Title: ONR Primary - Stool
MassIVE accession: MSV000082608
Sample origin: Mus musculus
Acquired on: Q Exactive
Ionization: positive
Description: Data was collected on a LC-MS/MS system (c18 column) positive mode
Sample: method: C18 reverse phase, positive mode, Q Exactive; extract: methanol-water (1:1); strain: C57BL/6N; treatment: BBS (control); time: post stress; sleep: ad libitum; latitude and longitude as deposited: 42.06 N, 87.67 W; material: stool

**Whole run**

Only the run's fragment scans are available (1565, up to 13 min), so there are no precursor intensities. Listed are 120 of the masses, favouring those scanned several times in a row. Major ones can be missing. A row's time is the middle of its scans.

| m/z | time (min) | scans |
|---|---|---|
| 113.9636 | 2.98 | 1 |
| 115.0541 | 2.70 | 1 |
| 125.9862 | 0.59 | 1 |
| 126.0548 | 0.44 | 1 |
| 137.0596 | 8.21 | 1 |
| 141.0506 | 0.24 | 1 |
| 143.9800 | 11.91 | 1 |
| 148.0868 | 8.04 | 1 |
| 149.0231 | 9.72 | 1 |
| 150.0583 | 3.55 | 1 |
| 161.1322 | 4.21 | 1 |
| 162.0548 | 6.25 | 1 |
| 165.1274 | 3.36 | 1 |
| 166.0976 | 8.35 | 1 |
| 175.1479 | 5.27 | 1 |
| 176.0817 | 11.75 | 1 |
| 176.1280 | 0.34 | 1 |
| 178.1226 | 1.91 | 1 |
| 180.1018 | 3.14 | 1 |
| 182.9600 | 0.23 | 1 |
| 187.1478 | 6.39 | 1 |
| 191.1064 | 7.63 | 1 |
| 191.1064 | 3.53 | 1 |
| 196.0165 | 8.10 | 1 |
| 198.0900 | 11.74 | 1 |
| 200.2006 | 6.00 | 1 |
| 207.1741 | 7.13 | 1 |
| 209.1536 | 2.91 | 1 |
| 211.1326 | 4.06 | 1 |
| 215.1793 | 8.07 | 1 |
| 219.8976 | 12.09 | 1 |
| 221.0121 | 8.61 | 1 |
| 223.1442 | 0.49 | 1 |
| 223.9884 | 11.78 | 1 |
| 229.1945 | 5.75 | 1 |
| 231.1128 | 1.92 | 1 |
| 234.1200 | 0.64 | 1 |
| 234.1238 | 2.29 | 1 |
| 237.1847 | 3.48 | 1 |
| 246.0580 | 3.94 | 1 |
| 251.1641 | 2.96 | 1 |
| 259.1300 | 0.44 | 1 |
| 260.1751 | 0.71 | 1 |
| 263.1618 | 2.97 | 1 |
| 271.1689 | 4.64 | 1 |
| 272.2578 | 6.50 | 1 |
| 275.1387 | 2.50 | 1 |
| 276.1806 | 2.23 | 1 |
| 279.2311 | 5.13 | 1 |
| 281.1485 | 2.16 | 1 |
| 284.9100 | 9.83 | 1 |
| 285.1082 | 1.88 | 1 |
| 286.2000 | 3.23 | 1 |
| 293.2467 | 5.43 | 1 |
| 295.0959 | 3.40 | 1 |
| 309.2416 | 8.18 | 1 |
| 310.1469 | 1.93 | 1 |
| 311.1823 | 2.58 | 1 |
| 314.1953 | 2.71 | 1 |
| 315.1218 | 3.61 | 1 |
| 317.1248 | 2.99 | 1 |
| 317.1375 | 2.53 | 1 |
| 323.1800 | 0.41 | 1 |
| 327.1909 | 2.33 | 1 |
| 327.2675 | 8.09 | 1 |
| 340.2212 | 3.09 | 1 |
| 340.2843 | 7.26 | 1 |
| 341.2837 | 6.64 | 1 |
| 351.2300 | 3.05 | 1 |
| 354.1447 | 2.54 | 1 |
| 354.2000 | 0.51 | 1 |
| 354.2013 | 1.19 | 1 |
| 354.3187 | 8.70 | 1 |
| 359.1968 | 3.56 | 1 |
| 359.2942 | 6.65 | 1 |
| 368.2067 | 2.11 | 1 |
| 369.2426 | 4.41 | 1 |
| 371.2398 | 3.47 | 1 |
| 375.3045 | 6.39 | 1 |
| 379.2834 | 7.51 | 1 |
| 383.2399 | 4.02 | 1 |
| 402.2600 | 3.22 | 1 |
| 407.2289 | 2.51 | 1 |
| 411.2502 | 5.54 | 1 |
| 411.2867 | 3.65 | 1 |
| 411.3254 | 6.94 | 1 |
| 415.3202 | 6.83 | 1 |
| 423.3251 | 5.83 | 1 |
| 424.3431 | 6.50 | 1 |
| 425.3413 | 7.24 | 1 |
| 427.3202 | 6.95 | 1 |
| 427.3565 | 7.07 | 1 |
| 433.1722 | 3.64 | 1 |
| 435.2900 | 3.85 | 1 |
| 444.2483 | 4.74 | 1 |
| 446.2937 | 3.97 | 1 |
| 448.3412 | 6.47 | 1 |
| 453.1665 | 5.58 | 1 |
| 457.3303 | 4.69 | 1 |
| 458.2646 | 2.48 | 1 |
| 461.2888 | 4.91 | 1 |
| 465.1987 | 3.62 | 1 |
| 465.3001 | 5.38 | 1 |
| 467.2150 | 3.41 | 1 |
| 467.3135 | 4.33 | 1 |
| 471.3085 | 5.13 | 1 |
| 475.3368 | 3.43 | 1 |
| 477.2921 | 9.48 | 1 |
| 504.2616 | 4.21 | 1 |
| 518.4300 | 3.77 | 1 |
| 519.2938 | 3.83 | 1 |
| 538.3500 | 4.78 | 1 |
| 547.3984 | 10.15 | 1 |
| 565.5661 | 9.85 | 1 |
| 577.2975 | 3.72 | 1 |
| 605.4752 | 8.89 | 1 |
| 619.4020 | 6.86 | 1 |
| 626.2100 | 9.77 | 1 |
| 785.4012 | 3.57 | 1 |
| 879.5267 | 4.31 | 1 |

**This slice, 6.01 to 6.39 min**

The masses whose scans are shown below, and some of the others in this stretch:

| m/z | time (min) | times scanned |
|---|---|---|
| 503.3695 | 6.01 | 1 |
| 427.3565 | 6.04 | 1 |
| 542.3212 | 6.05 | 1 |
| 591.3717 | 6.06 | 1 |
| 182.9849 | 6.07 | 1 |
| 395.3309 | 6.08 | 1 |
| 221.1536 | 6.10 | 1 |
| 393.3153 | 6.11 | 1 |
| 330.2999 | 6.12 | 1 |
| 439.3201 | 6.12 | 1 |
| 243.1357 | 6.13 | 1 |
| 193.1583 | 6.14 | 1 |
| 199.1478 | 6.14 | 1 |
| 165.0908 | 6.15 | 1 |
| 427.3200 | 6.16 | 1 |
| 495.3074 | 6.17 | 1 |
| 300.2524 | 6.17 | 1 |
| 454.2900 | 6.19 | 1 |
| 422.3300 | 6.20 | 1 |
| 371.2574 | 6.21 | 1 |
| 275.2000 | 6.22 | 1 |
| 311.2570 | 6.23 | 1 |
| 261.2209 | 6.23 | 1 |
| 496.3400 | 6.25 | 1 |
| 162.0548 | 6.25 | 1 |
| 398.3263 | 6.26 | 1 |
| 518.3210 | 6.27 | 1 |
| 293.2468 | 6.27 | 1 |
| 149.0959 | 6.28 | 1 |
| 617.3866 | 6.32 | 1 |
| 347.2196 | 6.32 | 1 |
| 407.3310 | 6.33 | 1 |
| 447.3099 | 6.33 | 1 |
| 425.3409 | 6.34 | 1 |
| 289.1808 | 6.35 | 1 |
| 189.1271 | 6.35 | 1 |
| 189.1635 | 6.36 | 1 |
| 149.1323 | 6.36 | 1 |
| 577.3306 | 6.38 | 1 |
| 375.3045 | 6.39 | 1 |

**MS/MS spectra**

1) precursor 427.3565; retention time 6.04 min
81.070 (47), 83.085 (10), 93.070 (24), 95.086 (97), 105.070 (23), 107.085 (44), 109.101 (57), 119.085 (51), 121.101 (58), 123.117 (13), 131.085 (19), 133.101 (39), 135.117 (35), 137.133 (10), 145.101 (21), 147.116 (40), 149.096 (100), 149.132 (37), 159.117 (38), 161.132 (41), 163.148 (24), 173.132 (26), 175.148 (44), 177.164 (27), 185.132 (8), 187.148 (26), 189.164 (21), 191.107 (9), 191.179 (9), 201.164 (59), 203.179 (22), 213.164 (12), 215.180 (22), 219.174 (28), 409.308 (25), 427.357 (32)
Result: Ion formula C29H47O2+; adduct and structure open.
Peak formulas, by exact mass: 81.070 C6H9+; 83.085 C6H11+; 93.070 C7H9+; 95.086 C7H11+; 105.070 C8H9+; 107.085 C8H11+; 109.101 C8H13+; 119.085 C9H11+; 121.101 C9H13+; 123.117 C9H15+; 131.085 C10H11+; 133.101 C10H13+; 135.117 C10H15+; 137.133 C10H17+; 145.101 C11H13+; 147.116 C11H15+; 149.096 C10H13O+; 149.132 C11H17+; 159.117 C12H15+; 161.132 C12H17+; 163.148 C12H19+; 173.132 C13H17+; 175.148 C13H19+; 177.164 C13H21+; 185.132 C14H17+; 187.148 C14H19+; 189.164 C14H21+; 191.107 C12H15O2+; 191.179 C14H23+; 201.164 C15H21+; 203.179 C15H23+; 213.164 C16H21+; 215.180 C16H23+; 219.174 C15H23O+; 427.357 C29H47O2+ precursor

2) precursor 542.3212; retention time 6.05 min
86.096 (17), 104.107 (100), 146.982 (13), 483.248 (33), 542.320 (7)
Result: Ion C26H50NNaO7P+, likely [M+Na]+ of C26H50NO7P; structure open.
Peak formulas, by exact mass: 86.096 C5H12N+; 104.107 C5H14NO+; 146.982 C2H5NaO4P+; 483.248 C23H41NaO7P+; 542.320 C26H50NNaO7P+ precursor

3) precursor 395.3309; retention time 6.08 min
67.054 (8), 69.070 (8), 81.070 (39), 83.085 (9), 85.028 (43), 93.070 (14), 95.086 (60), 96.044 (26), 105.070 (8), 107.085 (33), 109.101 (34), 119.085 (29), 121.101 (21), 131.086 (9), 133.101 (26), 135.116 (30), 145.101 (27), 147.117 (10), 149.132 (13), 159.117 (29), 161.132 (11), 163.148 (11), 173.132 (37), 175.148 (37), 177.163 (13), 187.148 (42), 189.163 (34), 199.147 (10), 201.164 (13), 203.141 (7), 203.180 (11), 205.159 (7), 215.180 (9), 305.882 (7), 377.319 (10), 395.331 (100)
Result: Ion formula C28H43O+; adduct and structure open.
Peak formulas, by exact mass: 67.054 C5H7+; 69.070 C5H9+; 81.070 C6H9+; 83.085 C6H11+; 93.070 C7H9+; 95.086 C7H11+; 105.070 C8H9+; 107.085 C8H11+; 109.101 C8H13+; 119.085 C9H11+; 121.101 C9H13+; 131.086 C10H11+; 133.101 C10H13+; 135.116 C10H15+; 145.101 C11H13+; 147.117 C11H15+; 149.132 C11H17+; 159.117 C12H15+; 161.132 C12H17+; 163.148 C12H19+; 173.132 C13H17+; 175.148 C13H19+; 177.163 C13H21+; 187.148 C14H19+; 189.163 C14H21+; 199.147 C15H19+; 201.164 C15H21+; 203.180 C15H23+; 205.159 C14H21O+; 215.180 C16H23+; 377.319 C28H41+; 395.331 C28H43O+ precursor

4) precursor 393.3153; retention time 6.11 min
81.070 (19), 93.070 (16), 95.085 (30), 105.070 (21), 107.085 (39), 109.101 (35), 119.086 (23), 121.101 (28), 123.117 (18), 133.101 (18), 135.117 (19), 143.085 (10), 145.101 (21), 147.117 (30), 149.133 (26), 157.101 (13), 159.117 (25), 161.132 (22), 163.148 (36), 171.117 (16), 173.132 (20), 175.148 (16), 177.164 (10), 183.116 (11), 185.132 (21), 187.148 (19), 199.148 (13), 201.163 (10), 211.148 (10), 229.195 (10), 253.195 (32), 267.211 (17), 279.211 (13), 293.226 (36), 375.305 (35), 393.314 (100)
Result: Ion formula C28H41O+; adduct and structure open.
Peak formulas, by exact mass: 81.070 C6H9+; 93.070 C7H9+; 95.085 C7H11+; 105.070 C8H9+; 107.085 C8H11+; 109.101 C8H13+; 119.086 C9H11+; 121.101 C9H13+; 123.117 C9H15+; 133.101 C10H13+; 135.117 C10H15+; 143.085 C11H11+; 145.101 C11H13+; 147.117 C11H15+; 149.133 C11H17+; 157.101 C12H13+; 159.117 C12H15+; 161.132 C12H17+; 163.148 C12H19+; 171.117 C13H15+; 173.132 C13H17+; 175.148 C13H19+; 177.164 C13H21+; 183.116 C14H15+; 185.132 C14H17+; 187.148 C14H19+; 199.148 C15H19+; 201.163 C15H21+; 211.148 C16H19+; 229.195 C17H25+; 253.195 C19H25+; 267.211 C20H27+; 279.211 C21H27+; 293.226 C22H29+; 375.305 C28H39+; 393.314 C28H41O+ precursor

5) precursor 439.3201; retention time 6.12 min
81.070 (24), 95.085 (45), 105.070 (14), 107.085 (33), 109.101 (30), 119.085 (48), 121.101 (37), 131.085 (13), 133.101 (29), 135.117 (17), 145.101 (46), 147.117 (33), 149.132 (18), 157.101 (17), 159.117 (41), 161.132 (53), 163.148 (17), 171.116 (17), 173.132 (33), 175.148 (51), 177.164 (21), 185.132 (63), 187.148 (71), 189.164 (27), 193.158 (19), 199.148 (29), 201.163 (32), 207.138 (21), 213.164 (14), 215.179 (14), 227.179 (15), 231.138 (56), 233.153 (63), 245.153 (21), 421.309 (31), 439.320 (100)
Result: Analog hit: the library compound | CC(=CCCC(C)C1CCC2(C)C3=CCC4C(C)(C)C(=O)CCC4(C)C3CCC12C)C(=O)O | [M+H]+ | delta -16.0313 | -CH4. (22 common, 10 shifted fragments) So [M+H]+ of C29H42O3. The link is tentative.
Peak formulas, by exact mass: 81.070 C6H9+; 95.085 C7H11+; 105.070 C8H9+; 107.085 C8H11+; 109.101 C8H13+; 119.085 C9H11+; 121.101 C9H13+; 131.085 C10H11+; 133.101 C10H13+; 135.117 C10H15+; 145.101 C11H13+; 147.117 C11H15+; 149.132 C11H17+; 157.101 C12H13+; 159.117 C12H15+; 161.132 C12H17+; 163.148 C12H19+; 171.116 C13H15+; 173.132 C13H17+; 175.148 C13H19+; 185.132 C14H17+; 187.148 C14H19+; 189.164 C14H21+; 199.148 C15H19+; 201.163 C15H21+; 215.179 C16H23+; 231.138 C15H19O2+; 233.153 C15H21O2+; 421.309 C29H41O2+; 439.320 C29H43O3+ precursor

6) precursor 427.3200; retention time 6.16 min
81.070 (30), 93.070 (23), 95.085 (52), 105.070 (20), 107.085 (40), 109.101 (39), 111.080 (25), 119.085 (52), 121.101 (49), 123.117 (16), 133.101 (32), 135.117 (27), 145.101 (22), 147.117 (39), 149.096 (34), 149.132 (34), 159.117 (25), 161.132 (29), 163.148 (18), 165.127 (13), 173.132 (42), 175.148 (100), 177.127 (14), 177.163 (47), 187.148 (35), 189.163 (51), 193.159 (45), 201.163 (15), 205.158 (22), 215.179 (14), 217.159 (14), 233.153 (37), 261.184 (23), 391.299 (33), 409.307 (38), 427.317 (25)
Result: Ion formula C28H43O3+; adduct and structure open.
Peak formulas, by exact mass: 81.070 C6H9+; 93.070 C7H9+; 95.085 C7H11+; 105.070 C8H9+; 107.085 C8H11+; 109.101 C8H13+; 111.080 C7H11O+; 119.085 C9H11+; 121.101 C9H13+; 123.117 C9H15+; 133.101 C10H13+; 135.117 C10H15+; 145.101 C11H13+; 147.117 C11H15+; 149.096 C10H13O+; 149.132 C11H17+; 159.117 C12H15+; 161.132 C12H17+; 163.148 C12H19+; 165.127 C11H17O+; 173.132 C13H17+; 175.148 C13H19+; 177.127 C12H17O+; 177.163 C13H21+; 187.148 C14H19+; 189.163 C14H21+; 193.159 C13H21O+; 201.163 C15H21+; 205.158 C14H21O+; 215.179 C16H23+; 217.159 C15H21O+; 233.153 C15H21O2+; 261.184 C17H25O2+; 391.299 C28H39O+; 427.317 C28H43O3+ precursor

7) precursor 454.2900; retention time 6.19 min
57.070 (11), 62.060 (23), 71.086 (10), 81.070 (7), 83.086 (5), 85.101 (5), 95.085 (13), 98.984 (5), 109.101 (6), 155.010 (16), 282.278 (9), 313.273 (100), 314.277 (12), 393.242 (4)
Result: Level 3: LPE 16:0 | C21H44NO7P | [M+H]+.
Peak formulas, by exact mass: 57.070 C4H9+; 62.060 C2H8NO+; 71.086 C5H11+; 81.070 C6H9+; 83.086 C6H11+; 85.101 C6H13+; 95.085 C7H11+; 98.984 H4O4P+; 109.101 C8H13+; 155.010 C3H8O5P+; 282.278 C18H36NO+; 313.273 C19H37O3+

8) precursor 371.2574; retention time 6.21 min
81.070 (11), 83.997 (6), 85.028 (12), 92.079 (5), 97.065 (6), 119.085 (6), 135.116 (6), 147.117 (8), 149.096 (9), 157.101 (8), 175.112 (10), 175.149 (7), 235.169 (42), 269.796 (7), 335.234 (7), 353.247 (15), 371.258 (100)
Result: Ion formula C24H35O3+; adduct and structure open.
Peak formulas, by exact mass: 81.070 C6H9+; 85.028 C4H5O2+; 97.065 C6H9O+; 119.085 C9H11+; 135.116 C10H15+; 147.117 C11H15+; 149.096 C10H13O+; 157.101 C12H13+; 175.112 C12H15O+; 175.149 C13H19+; 235.169 C15H23O2+; 353.247 C24H33O2+; 371.258 C24H35O3+ precursor

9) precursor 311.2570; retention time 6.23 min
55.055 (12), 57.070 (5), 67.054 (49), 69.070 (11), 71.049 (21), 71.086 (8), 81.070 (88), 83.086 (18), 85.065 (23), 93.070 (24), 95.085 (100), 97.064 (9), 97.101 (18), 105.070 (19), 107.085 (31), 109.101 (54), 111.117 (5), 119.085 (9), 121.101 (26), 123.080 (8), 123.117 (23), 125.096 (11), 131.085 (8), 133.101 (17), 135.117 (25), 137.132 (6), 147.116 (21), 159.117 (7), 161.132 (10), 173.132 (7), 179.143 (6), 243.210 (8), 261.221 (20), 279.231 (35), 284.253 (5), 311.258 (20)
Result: Ion formula C19H35O3+; adduct and structure open.
Peak formulas, by exact mass: 55.055 C4H7+; 57.070 C4H9+; 67.054 C5H7+; 69.070 C5H9+; 71.049 C4H7O+; 71.086 C5H11+; 81.070 C6H9+; 83.086 C6H11+; 85.065 C5H9O+; 93.070 C7H9+; 95.085 C7H11+; 97.064 C6H9O+; 97.101 C7H13+; 105.070 C8H9+; 107.085 C8H11+; 109.101 C8H13+; 111.117 C8H15+; 119.085 C9H11+; 121.101 C9H13+; 123.080 C8H11O+; 123.117 C9H15+; 125.096 C8H13O+; 131.085 C10H11+; 133.101 C10H13+; 135.117 C10H15+; 137.132 C10H17+; 147.116 C11H15+; 159.117 C12H15+; 161.132 C12H17+; 179.143 C12H19O+; 243.210 C18H27+; 261.221 C18H29O+; 279.231 C18H31O2+; 311.258 C19H35O3+ precursor

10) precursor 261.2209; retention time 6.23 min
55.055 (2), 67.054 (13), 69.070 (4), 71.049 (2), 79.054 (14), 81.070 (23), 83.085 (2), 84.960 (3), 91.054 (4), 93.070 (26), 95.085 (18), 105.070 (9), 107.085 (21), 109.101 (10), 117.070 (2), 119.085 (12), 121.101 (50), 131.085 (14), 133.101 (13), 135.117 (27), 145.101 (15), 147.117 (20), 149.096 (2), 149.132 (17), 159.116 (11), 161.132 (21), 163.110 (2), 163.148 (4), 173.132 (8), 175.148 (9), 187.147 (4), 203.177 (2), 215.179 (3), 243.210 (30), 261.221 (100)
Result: Ion formula C18H29O+; adduct and structure open.
Peak formulas, by exact mass: 55.055 C4H7+; 67.054 C5H7+; 69.070 C5H9+; 71.049 C4H7O+; 79.054 C6H7+; 81.070 C6H9+; 83.085 C6H11+; 91.054 C7H7+; 93.070 C7H9+; 95.085 C7H11+; 105.070 C8H9+; 107.085 C8H11+; 109.101 C8H13+; 117.070 C9H9+; 119.085 C9H11+; 121.101 C9H13+; 131.085 C10H11+; 133.101 C10H13+; 135.117 C10H15+; 145.101 C11H13+; 147.117 C11H15+; 149.096 C10H13O+; 149.132 C11H17+; 159.116 C12H15+; 161.132 C12H17+; 163.148 C12H19+; 173.132 C13H17+; 175.148 C13H19+; 187.147 C14H19+; 215.179 C16H23+; 243.210 C18H27+; 261.221 C18H29O+ precursor

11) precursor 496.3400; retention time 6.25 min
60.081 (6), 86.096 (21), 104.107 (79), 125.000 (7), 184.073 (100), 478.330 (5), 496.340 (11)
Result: Fragments are those of a lysophosphatidylcholine. Mass fits LPC 16:0, C24H50NO7P, as [M+H]+.
Peak formulas, by exact mass: 60.081 C3H10N+; 86.096 C5H12N+; 104.107 C5H14NO+; 125.000 C2H6O4P+; 184.073 C5H15NO4P+; 478.330 C24H49NO6P+; 496.340 C24H51NO7P+ precursor

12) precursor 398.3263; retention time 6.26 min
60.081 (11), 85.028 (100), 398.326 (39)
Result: Ion formula C23H44NO4+; adduct and structure open.
Peak formulas, by exact mass: 60.081 C3H10N+; 85.028 C4H5O2+; 398.326 C23H44NO4+ precursor

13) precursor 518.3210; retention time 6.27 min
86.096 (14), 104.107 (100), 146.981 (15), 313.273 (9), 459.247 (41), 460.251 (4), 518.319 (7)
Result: Elutes with scan 11, and the two masses fit one molecule, C24H50NO7P, as [M+H]+ there and [M+Na]+ here. C24H50NO7P, seen as [M+Na]+: LPC 16:0. The spectrum gives chain length, not branching or attachment site.
Peak formulas, by exact mass: 86.096 C5H12N+; 104.107 C5H14NO+; 146.981 C2H5NaO4P+; 313.273 C19H37O3+; 459.247 C21H41NaO7P+; 518.319 C24H50NNaO7P+ precursor

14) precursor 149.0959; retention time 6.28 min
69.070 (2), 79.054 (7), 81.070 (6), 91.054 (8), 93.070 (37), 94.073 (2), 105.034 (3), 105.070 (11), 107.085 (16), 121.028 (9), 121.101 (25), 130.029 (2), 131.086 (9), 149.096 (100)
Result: Ion formula C10H13O+; adduct and structure open.
Peak formulas, by exact mass: 69.070 C5H9+; 79.054 C6H7+; 81.070 C6H9+; 91.054 C7H7+; 93.070 C7H9+; 105.034 C7H5O+; 105.070 C8H9+; 107.085 C8H11+; 121.101 C9H13+; 131.086 C10H11+; 149.096 C10H13O+ precursor

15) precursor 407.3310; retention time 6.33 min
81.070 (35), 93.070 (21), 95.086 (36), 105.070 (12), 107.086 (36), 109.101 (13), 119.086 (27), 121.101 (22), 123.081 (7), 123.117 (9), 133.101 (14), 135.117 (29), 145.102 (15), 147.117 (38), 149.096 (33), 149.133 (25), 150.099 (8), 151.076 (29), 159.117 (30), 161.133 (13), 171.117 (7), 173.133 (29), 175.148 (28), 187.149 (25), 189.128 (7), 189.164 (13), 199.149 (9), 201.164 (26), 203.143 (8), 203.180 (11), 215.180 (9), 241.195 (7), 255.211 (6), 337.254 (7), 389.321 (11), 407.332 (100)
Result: Ion formula C29H43O+; adduct and structure open.
Peak formulas, by exact mass: 81.070 C6H9+; 93.070 C7H9+; 95.086 C7H11+; 105.070 C8H9+; 107.086 C8H11+; 109.101 C8H13+; 119.086 C9H11+; 121.101 C9H13+; 123.081 C8H11O+; 123.117 C9H15+; 133.101 C10H13+; 135.117 C10H15+; 145.102 C11H13+; 147.117 C11H15+; 149.096 C10H13O+; 149.133 C11H17+; 159.117 C12H15+; 161.133 C12H17+; 171.117 C13H15+; 173.133 C13H17+; 175.148 C13H19+; 187.149 C14H19+; 189.128 C13H17O+; 189.164 C14H21+; 199.149 C15H19+; 201.164 C15H21+; 203.143 C14H19O+; 215.180 C16H23+; 241.195 C18H25+; 255.211 C19H27+; 389.321 C29H41+; 407.332 C29H43O+ precursor

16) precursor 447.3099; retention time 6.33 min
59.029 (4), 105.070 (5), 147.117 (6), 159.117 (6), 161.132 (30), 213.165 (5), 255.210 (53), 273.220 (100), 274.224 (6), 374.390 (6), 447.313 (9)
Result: Ion formula C27H43O5+; adduct and structure open.
Peak formulas, by exact mass: 105.070 C8H9+; 147.117 C11H15+; 159.117 C12H15+; 161.132 C12H17+; 255.210 C19H27+; 273.220 C19H29O+; 447.313 C27H43O5+ precursor

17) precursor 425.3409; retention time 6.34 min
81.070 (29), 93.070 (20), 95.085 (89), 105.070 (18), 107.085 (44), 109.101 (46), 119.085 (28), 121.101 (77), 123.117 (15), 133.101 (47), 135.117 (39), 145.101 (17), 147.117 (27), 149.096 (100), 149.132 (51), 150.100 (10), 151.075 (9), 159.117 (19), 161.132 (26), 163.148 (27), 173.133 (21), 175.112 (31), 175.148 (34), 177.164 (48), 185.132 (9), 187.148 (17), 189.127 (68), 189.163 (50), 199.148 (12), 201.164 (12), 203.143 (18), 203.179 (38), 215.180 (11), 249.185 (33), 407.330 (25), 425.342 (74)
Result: Ion formula C29H45O2+; adduct and structure open.
Peak formulas, by exact mass: 81.070 C6H9+; 93.070 C7H9+; 95.085 C7H11+; 105.070 C8H9+; 107.085 C8H11+; 109.101 C8H13+; 119.085 C9H11+; 121.101 C9H13+; 123.117 C9H15+; 133.101 C10H13+; 135.117 C10H15+; 145.101 C11H13+; 147.117 C11H15+; 149.096 C10H13O+; 149.132 C11H17+; 151.075 C9H11O2+; 159.117 C12H15+; 161.132 C12H17+; 163.148 C12H19+; 173.133 C13H17+; 175.112 C12H15O+; 175.148 C13H19+; 177.164 C13H21+; 185.132 C14H17+; 187.148 C14H19+; 189.127 C13H17O+; 189.163 C14H21+; 199.148 C15H19+; 201.164 C15H21+; 203.143 C14H19O+; 203.179 C15H23+; 215.180 C16H23+; 249.185 C16H25O2+; 407.330 C29H43O+; 425.342 C29H45O2+ precursor

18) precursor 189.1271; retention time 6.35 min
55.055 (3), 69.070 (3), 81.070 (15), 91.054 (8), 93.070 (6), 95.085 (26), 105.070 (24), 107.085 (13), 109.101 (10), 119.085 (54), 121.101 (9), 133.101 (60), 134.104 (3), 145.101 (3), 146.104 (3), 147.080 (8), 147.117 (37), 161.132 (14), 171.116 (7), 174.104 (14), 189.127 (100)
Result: Ion formula C13H17O+; adduct and structure open.
Peak formulas, by exact mass: 55.055 C4H7+; 69.070 C5H9+; 81.070 C6H9+; 91.054 C7H7+; 93.070 C7H9+; 95.085 C7H11+; 105.070 C8H9+; 107.085 C8H11+; 109.101 C8H13+; 119.085 C9H11+; 121.101 C9H13+; 133.101 C10H13+; 145.101 C11H13+; 147.080 C10H11O+; 147.117 C11H15+; 161.132 C12H17+; 171.116 C13H15+; 174.104 C12H14O+•; 189.127 C13H17O+ precursor

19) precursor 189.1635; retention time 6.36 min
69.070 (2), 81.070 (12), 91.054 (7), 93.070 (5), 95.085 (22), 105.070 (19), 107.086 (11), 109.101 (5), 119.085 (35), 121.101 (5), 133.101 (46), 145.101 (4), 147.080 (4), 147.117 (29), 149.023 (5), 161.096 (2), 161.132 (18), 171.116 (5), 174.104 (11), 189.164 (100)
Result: Ion formula C14H21+; adduct and structure open.
Peak formulas, by exact mass: 69.070 C5H9+; 81.070 C6H9+; 91.054 C7H7+; 93.070 C7H9+; 95.085 C7H11+; 105.070 C8H9+; 107.086 C8H11+; 109.101 C8H13+; 119.085 C9H11+; 121.101 C9H13+; 133.101 C10H13+; 145.101 C11H13+; 147.117 C11H15+; 161.132 C12H17+; 189.164 C14H21+ precursor

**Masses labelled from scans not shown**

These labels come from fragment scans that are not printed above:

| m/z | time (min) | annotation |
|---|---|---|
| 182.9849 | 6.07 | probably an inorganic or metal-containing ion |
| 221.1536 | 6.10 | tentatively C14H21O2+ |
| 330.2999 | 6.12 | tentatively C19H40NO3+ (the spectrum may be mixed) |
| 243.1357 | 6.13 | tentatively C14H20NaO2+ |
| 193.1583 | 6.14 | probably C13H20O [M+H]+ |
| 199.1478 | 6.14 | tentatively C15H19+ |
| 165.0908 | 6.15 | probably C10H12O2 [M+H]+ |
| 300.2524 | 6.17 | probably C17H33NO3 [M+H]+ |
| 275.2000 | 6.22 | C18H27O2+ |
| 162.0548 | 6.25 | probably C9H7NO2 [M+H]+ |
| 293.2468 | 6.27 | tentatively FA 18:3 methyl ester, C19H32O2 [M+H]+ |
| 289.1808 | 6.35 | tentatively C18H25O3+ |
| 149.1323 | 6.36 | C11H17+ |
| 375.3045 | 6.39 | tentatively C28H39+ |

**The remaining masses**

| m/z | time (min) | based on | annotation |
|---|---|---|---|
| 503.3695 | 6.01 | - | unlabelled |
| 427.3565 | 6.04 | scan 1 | C29H47O2+ |
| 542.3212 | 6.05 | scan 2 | probably C26H50NO7P [M+Na]+ |
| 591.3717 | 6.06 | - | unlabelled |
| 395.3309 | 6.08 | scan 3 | C28H43O+ |
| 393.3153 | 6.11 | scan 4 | C28H41O+ |
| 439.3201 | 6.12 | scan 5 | probably C29H42O3 [M+H]+ |
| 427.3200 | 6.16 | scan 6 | C28H43O3+ |
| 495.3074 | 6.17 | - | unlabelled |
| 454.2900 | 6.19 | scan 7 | LPE 16:0, C21H44NO7P [M+H]+ |
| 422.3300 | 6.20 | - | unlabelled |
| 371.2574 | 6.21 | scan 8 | C24H35O3+ |
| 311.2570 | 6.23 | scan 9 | C19H35O3+ |
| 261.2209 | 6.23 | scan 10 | C18H29O+ |
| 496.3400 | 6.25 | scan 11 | LPC 16:0, C24H50NO7P [M+H]+ |
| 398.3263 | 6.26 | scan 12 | C23H44NO4+ |
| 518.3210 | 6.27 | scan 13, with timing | probably [M+Na]+ of the molecule that gives 496.3400 (LPC 16:0) |
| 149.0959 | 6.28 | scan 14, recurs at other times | C10H13O+ (perhaps background, or a peak's tail) |
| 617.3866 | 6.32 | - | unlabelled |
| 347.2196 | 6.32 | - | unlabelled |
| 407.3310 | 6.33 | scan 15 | C29H43O+ |
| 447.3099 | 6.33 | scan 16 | C27H43O5+ |
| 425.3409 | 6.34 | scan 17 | C29H45O2+ |
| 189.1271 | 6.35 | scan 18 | C13H17O+ |
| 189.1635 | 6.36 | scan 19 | C14H21+ |
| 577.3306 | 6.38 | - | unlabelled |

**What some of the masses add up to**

- At 6.25 min, 2 masses probably come from one molecule, LPC 16:0 (C24H50NO7P): 496.3400 [M+H]+ and 518.3210 [M+Na]+.